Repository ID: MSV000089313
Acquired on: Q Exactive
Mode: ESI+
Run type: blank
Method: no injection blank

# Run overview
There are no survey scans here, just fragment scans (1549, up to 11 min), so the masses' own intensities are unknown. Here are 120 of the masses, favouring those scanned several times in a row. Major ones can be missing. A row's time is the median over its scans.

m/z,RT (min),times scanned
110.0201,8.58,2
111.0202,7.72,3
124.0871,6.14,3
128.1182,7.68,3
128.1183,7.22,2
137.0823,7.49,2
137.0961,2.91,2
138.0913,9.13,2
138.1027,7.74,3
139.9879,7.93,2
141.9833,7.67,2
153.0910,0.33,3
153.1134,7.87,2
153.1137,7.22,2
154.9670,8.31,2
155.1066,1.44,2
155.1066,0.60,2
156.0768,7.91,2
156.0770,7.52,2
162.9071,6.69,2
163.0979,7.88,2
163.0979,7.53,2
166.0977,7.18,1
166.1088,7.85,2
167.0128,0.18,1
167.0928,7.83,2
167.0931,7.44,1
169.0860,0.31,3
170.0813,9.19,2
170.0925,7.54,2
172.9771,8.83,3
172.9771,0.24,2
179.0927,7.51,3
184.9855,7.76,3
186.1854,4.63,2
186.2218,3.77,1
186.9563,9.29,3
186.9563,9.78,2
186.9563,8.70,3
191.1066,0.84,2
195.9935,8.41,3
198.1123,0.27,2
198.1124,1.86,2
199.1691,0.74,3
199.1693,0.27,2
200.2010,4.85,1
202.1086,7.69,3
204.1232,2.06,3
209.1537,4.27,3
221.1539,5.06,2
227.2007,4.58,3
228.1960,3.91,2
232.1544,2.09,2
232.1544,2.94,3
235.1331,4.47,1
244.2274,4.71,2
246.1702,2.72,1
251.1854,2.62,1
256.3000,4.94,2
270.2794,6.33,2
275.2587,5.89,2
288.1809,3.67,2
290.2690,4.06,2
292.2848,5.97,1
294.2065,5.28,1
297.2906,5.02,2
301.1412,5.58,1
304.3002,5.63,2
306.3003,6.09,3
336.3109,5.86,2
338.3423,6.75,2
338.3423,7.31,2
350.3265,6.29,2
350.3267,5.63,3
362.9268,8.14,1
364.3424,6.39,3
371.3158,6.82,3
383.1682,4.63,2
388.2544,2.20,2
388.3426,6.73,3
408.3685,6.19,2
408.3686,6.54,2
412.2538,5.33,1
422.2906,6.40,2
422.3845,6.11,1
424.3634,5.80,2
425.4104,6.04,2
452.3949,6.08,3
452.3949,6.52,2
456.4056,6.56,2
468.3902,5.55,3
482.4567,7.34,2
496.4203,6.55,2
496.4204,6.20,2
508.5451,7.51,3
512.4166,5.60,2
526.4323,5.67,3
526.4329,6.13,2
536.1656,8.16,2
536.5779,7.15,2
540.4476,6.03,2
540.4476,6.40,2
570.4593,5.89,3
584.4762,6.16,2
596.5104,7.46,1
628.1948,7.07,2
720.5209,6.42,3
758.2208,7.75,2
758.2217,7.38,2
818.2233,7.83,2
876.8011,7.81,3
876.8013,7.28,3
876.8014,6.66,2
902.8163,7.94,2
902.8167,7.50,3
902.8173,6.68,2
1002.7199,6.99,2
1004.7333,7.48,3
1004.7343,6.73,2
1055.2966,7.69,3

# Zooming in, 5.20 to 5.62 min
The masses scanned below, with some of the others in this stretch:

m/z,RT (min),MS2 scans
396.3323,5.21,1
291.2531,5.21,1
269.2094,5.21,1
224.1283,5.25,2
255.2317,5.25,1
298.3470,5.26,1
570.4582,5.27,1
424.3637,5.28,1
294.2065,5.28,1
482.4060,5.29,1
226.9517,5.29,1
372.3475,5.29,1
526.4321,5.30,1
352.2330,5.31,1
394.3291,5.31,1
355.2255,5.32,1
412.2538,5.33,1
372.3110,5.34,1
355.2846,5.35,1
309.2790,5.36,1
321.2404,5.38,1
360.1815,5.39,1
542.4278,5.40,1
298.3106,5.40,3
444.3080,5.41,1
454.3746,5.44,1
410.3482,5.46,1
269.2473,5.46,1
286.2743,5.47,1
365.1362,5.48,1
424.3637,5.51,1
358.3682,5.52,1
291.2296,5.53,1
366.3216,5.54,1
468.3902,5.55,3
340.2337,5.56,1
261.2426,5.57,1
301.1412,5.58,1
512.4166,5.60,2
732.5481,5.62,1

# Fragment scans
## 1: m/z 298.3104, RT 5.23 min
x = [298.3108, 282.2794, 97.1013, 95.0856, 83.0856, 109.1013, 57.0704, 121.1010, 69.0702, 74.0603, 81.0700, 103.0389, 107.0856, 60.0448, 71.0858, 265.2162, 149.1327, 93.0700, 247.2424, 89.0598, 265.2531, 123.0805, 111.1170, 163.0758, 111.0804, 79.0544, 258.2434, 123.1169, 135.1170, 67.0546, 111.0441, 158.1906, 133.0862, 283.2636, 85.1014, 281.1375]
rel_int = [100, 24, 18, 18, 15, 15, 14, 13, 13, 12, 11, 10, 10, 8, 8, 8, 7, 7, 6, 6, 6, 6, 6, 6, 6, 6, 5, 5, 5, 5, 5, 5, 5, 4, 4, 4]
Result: Tentative composition C19H40NO+. Confidence 0.63.
Peaks: 57.0704 C4H9+; 60.0448 C2H6NO+; 67.0546 C5H7+; 69.0702 C5H9+; 71.0858 C5H11+; 74.0603 C3H8NO+; 79.0544 C6H7+; 81.0700 C6H9+; 83.0856 C6H11+; 85.1014 C6H13+; 93.0700 C7H9+; 95.0856 C7H11+; 97.1013 C7H13+; 107.0856 C8H11+; 109.1013 C8H13+; 111.0804 C7H11O+; 111.1170 C8H15+; 121.1010 C9H13+; 123.1169 C9H15+; 135.1170 C10H15+; 149.1327 C11H17+; 158.1906 C10H24N+; 282.2794 C18H36NO+ loss of CH4; 298.3108 C19H40NO+ precursor

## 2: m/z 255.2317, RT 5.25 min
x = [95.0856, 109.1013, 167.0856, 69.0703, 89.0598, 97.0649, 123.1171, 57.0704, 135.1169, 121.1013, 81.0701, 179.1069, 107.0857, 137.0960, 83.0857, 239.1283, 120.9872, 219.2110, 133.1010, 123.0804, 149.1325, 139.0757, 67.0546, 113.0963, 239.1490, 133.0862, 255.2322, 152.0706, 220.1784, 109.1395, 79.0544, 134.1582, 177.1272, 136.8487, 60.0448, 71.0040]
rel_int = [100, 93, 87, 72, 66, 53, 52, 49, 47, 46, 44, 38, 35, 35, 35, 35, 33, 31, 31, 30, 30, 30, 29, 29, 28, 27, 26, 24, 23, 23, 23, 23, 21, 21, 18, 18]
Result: C16H31O2+; most likely C16H30O2 as [M+H]+. No structure assigned. Confidence 0.90.
Peaks: 57.0704 C4H9+; 67.0546 C5H7+; 69.0703 C5H9+; 79.0544 C6H7+; 81.0701 C6H9+; 83.0857 C6H11+; 95.0856 C7H11+; 97.0649 C6H9O+; 107.0857 C8H11+; 109.1013 C8H13+; 113.0963 C7H13O+; 121.1013 C9H13+; 123.0804 C8H11O+; 123.1171 C9H15+; 133.1010 C10H13+; 135.1169 C10H15+; 137.0960 C9H13O+; 219.2110 C16H27+ loss of 2 H2O; 255.2322 C16H31O2+ precursor

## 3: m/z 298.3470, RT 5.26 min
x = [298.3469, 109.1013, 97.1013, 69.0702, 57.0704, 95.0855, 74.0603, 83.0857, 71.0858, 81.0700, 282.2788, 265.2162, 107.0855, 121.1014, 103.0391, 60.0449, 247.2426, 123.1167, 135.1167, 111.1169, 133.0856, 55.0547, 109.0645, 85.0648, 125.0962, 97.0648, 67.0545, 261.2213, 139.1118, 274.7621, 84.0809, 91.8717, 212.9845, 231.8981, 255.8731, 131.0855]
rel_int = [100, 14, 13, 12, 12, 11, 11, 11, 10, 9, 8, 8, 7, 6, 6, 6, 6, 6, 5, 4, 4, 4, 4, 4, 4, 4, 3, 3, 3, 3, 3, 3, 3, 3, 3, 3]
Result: Tentative composition C20H44N+.

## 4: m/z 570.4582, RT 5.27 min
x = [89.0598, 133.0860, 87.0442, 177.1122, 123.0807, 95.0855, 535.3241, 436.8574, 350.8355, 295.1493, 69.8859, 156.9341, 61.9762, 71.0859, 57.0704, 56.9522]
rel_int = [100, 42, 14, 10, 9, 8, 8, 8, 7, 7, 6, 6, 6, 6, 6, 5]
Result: Tentative composition C29H64NO9+. Confidence 0.66.
Peaks: 57.0704 C4H9+; 71.0859 C5H11+; 87.0442 C4H7O2+; 89.0598 C4H9O2+; 95.0855 C7H11+; 123.0807 C8H11O+; 133.0860 C6H13O3+; 177.1122 C8H17O4+
Ranked candidates for C29H60O9 [M+NH4]+: CCCCCCCCCCCCCOCCOCCOCCOCCOCCOCCOCCOCCO, p=0.12; CCCCCCCCCCCCOCC(C)OCCOCCOCCOCCOCCOCCOCCO, p=0.04; not listed, p=0.84

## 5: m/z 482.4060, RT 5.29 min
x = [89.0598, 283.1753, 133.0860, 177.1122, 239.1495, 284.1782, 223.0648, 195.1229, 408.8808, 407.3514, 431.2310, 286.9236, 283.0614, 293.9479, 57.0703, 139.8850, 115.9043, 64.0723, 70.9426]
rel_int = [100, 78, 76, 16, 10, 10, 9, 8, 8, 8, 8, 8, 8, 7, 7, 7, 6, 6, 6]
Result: C25H56NO7+; most likely C25H52O7 as [M+NH4]+. No structure assigned. Confidence 0.89. Class: Organooxygen compounds.
Peaks: 57.0703 C4H9+; 195.1229 C8H19O5+; 239.1495 C10H23O6+; 283.1753 C12H27O7+
Ranked candidates for C25H52O7 [M+NH4]+: CCCCCCCCCCCCCOCCOCCOCCOCCOCCOCCO, p=0.28; CCCCCCCCCCCC(C)OCCOCCOCCOCCOCCOCCO (in silico), p=0.06; not listed, p=0.66

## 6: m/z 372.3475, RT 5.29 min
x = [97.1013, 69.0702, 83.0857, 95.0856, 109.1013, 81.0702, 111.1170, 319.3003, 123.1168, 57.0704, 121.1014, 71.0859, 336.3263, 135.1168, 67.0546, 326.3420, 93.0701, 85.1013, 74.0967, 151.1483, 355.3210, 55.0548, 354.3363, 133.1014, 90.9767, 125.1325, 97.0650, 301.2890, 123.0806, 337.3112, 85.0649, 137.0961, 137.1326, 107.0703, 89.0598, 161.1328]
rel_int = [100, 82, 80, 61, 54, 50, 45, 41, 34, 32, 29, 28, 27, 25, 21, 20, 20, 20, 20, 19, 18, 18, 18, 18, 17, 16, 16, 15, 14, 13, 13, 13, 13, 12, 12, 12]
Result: The ion is C22H46NO3+. Confidence 0.99.
Peaks: 55.0548 C4H7+; 57.0704 C4H9+; 67.0546 C5H7+; 69.0702 C5H9+; 71.0859 C5H11+; 81.0702 C6H9+; 83.0857 C6H11+; 85.0649 C5H9O+; 85.1013 C6H13+; 93.0701 C7H9+; 95.0856 C7H11+; 97.0650 C6H9O+; 97.1013 C7H13+; 107.0703 C4H11O3+; 109.1013 C8H13+; 111.1170 C8H15+; 121.1014 C9H13+; 123.0806 C8H11O+; 123.1168 C9H15+; 125.1325 C9H17+; 133.1014 C10H13+; 135.1168 C10H15+; 137.0961 C9H13O+; 137.1326 C10H17+; 151.1483 C11H19+; 161.1328 C12H17+; 301.2890 C22H37+; 319.3003 C22H39O+ loss of 2 H2O + NH3; 326.3420 C21H44NO+ loss of CH2O2; 336.3263 C22H42NO+ loss of 2 H2O; 337.3112 C22H41O2+ loss of H2O + NH3; 354.3363 C22H44NO2+ loss of H2O; 355.3210 C22H43O3+ loss of NH3

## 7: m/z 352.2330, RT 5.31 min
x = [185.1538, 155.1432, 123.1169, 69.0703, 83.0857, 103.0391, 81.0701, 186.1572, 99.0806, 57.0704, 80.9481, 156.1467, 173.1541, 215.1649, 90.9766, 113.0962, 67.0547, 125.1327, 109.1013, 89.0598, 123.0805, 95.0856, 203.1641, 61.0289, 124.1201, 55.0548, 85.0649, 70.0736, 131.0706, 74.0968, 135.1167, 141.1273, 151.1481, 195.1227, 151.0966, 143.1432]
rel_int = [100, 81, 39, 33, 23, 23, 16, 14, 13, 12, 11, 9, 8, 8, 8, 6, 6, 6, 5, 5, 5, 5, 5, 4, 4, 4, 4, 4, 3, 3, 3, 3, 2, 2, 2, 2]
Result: C16H34NO7+; most likely C16H30O7 as [M+NH4]+. No structure assigned. Confidence 0.95. Class: Carboxylic acids and derivatives.
Peaks: 55.0548 C4H7+; 57.0704 C4H9+; 61.0289 C2H5O2+; 67.0547 C5H7+; 69.0703 C5H9+; 81.0701 C6H9+; 83.0857 C6H11+; 89.0598 C4H9O2+; 95.0856 C7H11+; 99.0806 C6H11O+; 103.0391 C4H7O3+; 109.1013 C8H13+; 113.0962 C7H13O+; 123.0805 C8H11O+; 123.1169 C9H15+; 125.1327 C9H17+; 155.1432 C10H19O+; 173.1541 C10H21O2+; 185.1538 C11H21O2+; 203.1641 C11H23O3+; 215.1649 C12H23O3+

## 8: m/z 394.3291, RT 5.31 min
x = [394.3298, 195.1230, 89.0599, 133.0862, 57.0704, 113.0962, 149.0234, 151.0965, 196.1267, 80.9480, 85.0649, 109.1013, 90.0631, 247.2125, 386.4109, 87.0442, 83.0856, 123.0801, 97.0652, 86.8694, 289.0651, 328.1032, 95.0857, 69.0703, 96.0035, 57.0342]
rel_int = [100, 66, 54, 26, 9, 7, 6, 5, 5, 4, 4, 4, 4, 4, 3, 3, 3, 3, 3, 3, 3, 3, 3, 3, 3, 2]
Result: The ion is C22H45NNaO3+. This ion alone may not settle the call. Confidence 0.96.
Peaks: 57.0704 C4H9+; 83.0856 C6H11+; 85.0649 C5H9O+; 87.0442 C4H7O2+; 95.0857 C7H11+; 97.0652 C6H9O+; 109.1013 C8H13+; 113.0962 C7H13O+; 123.0801 C8H11O+; 394.3298 C22H45NNaO3+ precursor

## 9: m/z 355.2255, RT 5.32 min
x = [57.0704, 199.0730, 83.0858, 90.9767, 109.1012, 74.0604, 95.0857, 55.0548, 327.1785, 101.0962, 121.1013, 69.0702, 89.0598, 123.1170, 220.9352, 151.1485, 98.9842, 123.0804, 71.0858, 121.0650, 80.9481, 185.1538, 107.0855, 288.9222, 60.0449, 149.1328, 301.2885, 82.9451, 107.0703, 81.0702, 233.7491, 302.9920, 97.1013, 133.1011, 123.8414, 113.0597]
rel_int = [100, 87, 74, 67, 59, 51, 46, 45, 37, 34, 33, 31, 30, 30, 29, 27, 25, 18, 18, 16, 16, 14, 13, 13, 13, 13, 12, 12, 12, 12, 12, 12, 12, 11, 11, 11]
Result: Tentative composition C21H32NaO3+. This ion alone may not settle the call. Confidence 0.56.
Peaks: 55.0548 C4H7+; 57.0704 C4H9+; 69.0702 C5H9+; 71.0858 C5H11+; 81.0702 C6H9+; 83.0858 C6H11+; 95.0857 C7H11+; 97.1013 C7H13+; 101.0962 C6H13O+; 107.0703 C4H11O3+; 107.0855 C8H11+; 109.1012 C8H13+; 113.0597 C6H9O2+; 121.0650 C8H9O+; 121.1013 C9H13+; 123.0804 C8H11O+; 123.1170 C9H15+; 133.1011 C10H13+; 149.1328 C11H17+; 151.1485 C11H19+; 185.1538 C11H21O2+; 199.0730 C11H12NaO2+

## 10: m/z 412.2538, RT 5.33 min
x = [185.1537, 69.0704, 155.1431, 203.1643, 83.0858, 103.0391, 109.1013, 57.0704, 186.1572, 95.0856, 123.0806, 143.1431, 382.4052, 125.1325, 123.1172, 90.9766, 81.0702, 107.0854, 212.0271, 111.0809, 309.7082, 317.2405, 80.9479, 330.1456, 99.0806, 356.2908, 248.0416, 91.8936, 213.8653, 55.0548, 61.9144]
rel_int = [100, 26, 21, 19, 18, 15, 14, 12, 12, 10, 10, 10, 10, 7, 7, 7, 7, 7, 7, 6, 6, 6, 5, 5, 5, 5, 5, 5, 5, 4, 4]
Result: Tentative formulas, best first: C18H38NO9+, score 0.39. By mass alone: 155.1431 C10H19O+, 143.1431 C9H19O+, 125.1325 C9H17+, 123.1172 C9H15+, 123.0806 C8H11O+, 111.0809 C7H11O+, 109.1013 C8H13+, 107.0854 C8H11+, 103.0391 C4H7O3+, 99.0806 C6H11O+, 95.0856 C7H11+, 83.0858 C6H11+, 81.0702 C6H9+, 69.0704 C5H9+, 57.0704 C4H9+.

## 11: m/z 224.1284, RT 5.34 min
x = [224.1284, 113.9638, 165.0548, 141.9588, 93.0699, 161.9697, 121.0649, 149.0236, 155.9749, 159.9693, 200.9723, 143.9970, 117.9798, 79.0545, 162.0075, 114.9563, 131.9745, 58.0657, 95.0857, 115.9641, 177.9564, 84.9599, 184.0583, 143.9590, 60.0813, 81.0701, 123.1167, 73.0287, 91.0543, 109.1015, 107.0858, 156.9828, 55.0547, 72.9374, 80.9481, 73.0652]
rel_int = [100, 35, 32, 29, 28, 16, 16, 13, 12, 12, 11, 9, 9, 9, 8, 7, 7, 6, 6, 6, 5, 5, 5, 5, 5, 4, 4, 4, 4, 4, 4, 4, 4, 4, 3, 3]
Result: Tentative composition C12H18NO3+.

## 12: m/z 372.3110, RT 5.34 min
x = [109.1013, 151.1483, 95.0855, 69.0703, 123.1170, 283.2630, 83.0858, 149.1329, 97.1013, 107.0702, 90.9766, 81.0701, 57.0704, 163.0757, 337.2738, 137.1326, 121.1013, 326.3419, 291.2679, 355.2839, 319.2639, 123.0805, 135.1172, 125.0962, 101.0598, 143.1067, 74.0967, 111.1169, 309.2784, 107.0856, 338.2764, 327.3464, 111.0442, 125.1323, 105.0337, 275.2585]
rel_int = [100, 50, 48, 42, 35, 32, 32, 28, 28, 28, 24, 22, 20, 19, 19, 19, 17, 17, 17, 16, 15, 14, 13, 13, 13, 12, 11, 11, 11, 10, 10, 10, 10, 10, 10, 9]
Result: The ion is C21H42NO4+. Confidence 1.00.
Peaks: 57.0704 C4H9+; 69.0703 C5H9+; 81.0701 C6H9+; 83.0858 C6H11+; 95.0855 C7H11+; 97.1013 C7H13+; 101.0598 C5H9O2+; 105.0337 C7H5O+; 107.0702 C4H11O3+; 107.0856 C8H11+; 109.1013 C8H13+; 111.0442 C6H7O2+; 111.1169 C8H15+; 121.1013 C9H13+; 123.0805 C8H11O+; 123.1170 C9H15+; 125.0962 C8H13O+; 125.1323 C9H17+; 135.1172 C10H15+; 137.1326 C10H17+; 143.1067 C8H15O2+; 149.1329 C11H17+; 151.1483 C11H19+; 163.0757 C10H11O2+; 275.2585 C16H35O3+ loss of C5H7NO; 283.2630 C18H35O2+ loss of C3H7NO2; 291.2679 C20H35O+; 309.2784 C20H37O2+ loss of CH5NO2; 319.2639 C21H35O2+ loss of 2 H2O + NH3; 337.2738 C21H37O3+ loss of H2O + NH3; 355.2839 C21H39O4+ loss of NH3

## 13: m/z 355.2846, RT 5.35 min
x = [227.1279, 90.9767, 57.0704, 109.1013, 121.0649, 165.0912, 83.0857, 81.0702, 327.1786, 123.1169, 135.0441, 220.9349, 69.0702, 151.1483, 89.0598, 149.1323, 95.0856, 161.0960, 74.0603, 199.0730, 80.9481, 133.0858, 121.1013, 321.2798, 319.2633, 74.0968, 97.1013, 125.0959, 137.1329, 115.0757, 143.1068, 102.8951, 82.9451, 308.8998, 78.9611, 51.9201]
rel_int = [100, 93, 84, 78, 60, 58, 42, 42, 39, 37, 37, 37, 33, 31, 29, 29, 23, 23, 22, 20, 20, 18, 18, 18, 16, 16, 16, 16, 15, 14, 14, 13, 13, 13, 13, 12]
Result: The ion is C21H39O4+. This ion alone may not settle the call. Confidence 0.96.
Peaks: 57.0704 C4H9+; 69.0702 C5H9+; 81.0702 C6H9+; 83.0857 C6H11+; 95.0856 C7H11+; 97.1013 C7H13+; 109.1013 C8H13+; 115.0757 C6H11O2+; 121.0649 C8H9O+; 121.1013 C9H13+; 123.1169 C9H15+; 125.0959 C8H13O+; 135.0441 C8H7O2+; 137.1329 C10H17+; 143.1068 C8H15O2+; 149.1323 C11H17+; 151.1483 C11H19+; 161.0960 C11H13O+; 165.0912 C10H13O2+; 227.1279 C12H19O4+; 319.2633 C21H35O2+ loss of 2 H2O

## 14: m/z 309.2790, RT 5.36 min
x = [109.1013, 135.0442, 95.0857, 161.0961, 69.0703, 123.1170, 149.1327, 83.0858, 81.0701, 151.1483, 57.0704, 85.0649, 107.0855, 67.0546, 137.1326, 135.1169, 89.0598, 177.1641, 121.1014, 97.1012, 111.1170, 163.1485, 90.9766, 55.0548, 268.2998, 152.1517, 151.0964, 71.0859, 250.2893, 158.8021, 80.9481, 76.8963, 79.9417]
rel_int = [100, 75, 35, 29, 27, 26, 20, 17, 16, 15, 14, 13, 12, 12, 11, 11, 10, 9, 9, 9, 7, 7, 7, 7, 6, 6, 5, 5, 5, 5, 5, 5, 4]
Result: The ion is C20H37O2+. Confidence 1.00.
Peaks: 55.0548 C4H7+; 57.0704 C4H9+; 67.0546 C5H7+; 69.0703 C5H9+; 71.0859 C5H11+; 81.0701 C6H9+; 83.0858 C6H11+; 85.0649 C5H9O+; 95.0857 C7H11+; 97.1012 C7H13+; 107.0855 C8H11+; 109.1013 C8H13+; 111.1170 C8H15+; 121.1014 C9H13+; 123.1170 C9H15+; 135.1169 C10H15+; 137.1326 C10H17+; 149.1327 C11H17+; 151.1483 C11H19+; 163.1485 C12H19+; 177.1641 C13H21+

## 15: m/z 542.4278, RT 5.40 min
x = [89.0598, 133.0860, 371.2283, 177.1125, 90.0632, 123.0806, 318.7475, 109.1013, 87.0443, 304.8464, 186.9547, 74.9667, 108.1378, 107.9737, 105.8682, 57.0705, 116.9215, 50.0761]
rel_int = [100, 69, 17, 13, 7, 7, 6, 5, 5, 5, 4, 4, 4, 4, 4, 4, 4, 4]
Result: C27H60NO9+; most likely C27H56O9 as [M+NH4]+. No structure assigned. Confidence 0.96. Class: Organooxygen compounds.
Peaks: 87.0443 C4H7O2+; 89.0598 C4H9O2+; 109.1013 C8H13+; 123.0806 C8H11O+; 133.0860 C6H13O3+; 177.1125 C8H17O4+; 371.2283 C16H35O9+
Ranked candidates for C27H56O9 [M+NH4]+: CCCCCCCCCCCOCCOCCOCCOCCOCCOCCOCCOCCO, p=0.18; CCCCCCCCCC(C)OCCOCCOCCOCCOCCOCCOCCOCCO (in silico), p=0.10; CCCCCCCCC(CC)OCCOCCOCCOCCOCCOCCOCCOCCO (in silico), p=0.04; not listed, p=0.68

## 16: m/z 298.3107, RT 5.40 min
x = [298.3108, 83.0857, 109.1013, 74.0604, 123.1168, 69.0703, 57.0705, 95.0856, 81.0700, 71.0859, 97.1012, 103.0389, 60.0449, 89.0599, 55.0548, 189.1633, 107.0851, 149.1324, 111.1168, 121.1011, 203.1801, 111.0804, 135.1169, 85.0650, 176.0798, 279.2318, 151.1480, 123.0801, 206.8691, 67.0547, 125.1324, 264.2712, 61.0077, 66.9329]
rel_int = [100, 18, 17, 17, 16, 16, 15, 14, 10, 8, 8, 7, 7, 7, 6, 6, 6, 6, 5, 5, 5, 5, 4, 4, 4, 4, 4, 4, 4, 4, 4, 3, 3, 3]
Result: C19H40NO+; most likely C19H39NO as [M+H]+. No structure assigned. Confidence 0.84.
Peaks: 55.0548 C4H7+; 57.0705 C4H9+; 60.0449 C2H6NO+; 67.0547 C5H7+; 69.0703 C5H9+; 71.0859 C5H11+; 74.0604 C3H8NO+; 81.0700 C6H9+; 83.0857 C6H11+; 85.0650 C5H9O+; 95.0856 C7H11+; 97.1012 C7H13+; 107.0851 C8H11+; 109.1013 C8H13+; 111.0804 C7H11O+; 111.1168 C8H15+; 121.1011 C9H13+; 123.1168 C9H15+; 125.1324 C9H17+; 135.1169 C10H15+; 149.1324 C11H17+; 151.1480 C11H19+; 298.3108 C19H40NO+ precursor

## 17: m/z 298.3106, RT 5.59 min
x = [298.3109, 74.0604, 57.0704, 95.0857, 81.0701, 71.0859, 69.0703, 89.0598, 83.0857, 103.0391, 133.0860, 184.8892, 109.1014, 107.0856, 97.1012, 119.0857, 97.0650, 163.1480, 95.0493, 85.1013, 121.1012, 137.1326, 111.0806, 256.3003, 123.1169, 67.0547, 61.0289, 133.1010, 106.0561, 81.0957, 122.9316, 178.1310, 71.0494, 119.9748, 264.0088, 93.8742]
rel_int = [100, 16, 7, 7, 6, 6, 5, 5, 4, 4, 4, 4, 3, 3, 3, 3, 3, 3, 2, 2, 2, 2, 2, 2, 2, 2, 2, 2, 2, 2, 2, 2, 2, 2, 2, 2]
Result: Tentative composition C19H40NO+. This scan alone may not settle the call. Confidence 0.88.
Peaks: 57.0704 C4H9+; 67.0547 C5H7+; 69.0703 C5H9+; 71.0494 C4H7O+; 71.0859 C5H11+; 74.0604 C3H8NO+; 81.0701 C6H9+; 83.0857 C6H11+; 85.1013 C6H13+; 95.0857 C7H11+; 97.0650 C6H9O+; 97.1012 C7H13+; 107.0856 C8H11+; 109.1014 C8H13+; 111.0806 C7H11O+; 121.1012 C9H13+; 123.1169 C9H15+; 137.1326 C10H17+; 163.1480 C12H19+; 256.3003 C17H38N+ loss of C2H2O; 298.3109 C19H40NO+ precursor

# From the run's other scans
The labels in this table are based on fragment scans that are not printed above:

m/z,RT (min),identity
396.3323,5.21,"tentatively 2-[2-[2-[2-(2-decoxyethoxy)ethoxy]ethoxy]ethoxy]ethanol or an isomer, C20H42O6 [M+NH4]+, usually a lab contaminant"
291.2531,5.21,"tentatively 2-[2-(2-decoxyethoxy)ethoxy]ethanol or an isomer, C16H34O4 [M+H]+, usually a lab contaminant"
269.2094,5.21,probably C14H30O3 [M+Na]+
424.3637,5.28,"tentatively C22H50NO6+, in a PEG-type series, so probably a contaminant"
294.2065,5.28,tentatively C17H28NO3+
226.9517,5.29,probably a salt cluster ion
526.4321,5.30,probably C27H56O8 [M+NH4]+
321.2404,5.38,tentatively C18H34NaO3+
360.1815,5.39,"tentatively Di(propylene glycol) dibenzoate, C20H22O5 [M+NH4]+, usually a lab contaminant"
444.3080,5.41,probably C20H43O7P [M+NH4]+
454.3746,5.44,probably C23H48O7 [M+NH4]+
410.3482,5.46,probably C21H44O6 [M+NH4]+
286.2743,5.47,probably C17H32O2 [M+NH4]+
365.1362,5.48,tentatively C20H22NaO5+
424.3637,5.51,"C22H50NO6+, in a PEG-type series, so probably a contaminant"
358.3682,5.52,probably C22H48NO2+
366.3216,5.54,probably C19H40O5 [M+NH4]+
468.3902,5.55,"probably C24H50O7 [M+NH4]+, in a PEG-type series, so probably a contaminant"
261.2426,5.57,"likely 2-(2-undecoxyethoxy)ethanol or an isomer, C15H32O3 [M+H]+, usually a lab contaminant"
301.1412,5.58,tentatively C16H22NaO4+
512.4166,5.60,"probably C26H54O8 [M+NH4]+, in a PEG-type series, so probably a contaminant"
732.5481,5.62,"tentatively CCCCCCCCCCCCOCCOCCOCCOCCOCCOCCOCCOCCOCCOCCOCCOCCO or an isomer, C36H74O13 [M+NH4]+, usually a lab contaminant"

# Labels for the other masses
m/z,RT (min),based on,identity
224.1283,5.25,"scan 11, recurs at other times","tentatively C12H18NO3+ (perhaps background, or a peak's tail)"
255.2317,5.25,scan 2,probably C16H30O2 [M+H]+
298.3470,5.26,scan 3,tentatively C20H44N+
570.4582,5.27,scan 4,tentatively C29H64NO9+
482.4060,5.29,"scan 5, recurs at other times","probably C25H52O7 [M+NH4]+ (perhaps background, or a peak's tail)"
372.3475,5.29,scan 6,C22H46NO3+
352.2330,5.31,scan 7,probably C16H30O7 [M+NH4]+
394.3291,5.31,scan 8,probably C22H45NNaO3+
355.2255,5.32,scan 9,tentatively C21H32NaO3+
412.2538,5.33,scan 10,not assigned
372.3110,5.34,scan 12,C21H42NO4+
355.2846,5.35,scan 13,probably C21H39O4+
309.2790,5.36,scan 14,C20H37O2+
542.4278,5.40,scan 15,probably C27H56O9 [M+NH4]+
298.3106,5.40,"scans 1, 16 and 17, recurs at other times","probably C19H39NO [M+H]+ (perhaps background, or a peak's tail)"
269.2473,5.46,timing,probably [M+H]+ of the molecule that gives 286.2743 (C17H32O2)
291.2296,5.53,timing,probably [M+Na]+ of the molecule that gives 286.2743 (C17H32O2)
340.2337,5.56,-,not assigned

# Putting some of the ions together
- At 5.47 min, 3 masses probably come from one molecule, C17H32O2: 286.2743 [M+NH4]+, 269.2473 [M+H]+ and 291.2296 [M+Na]+.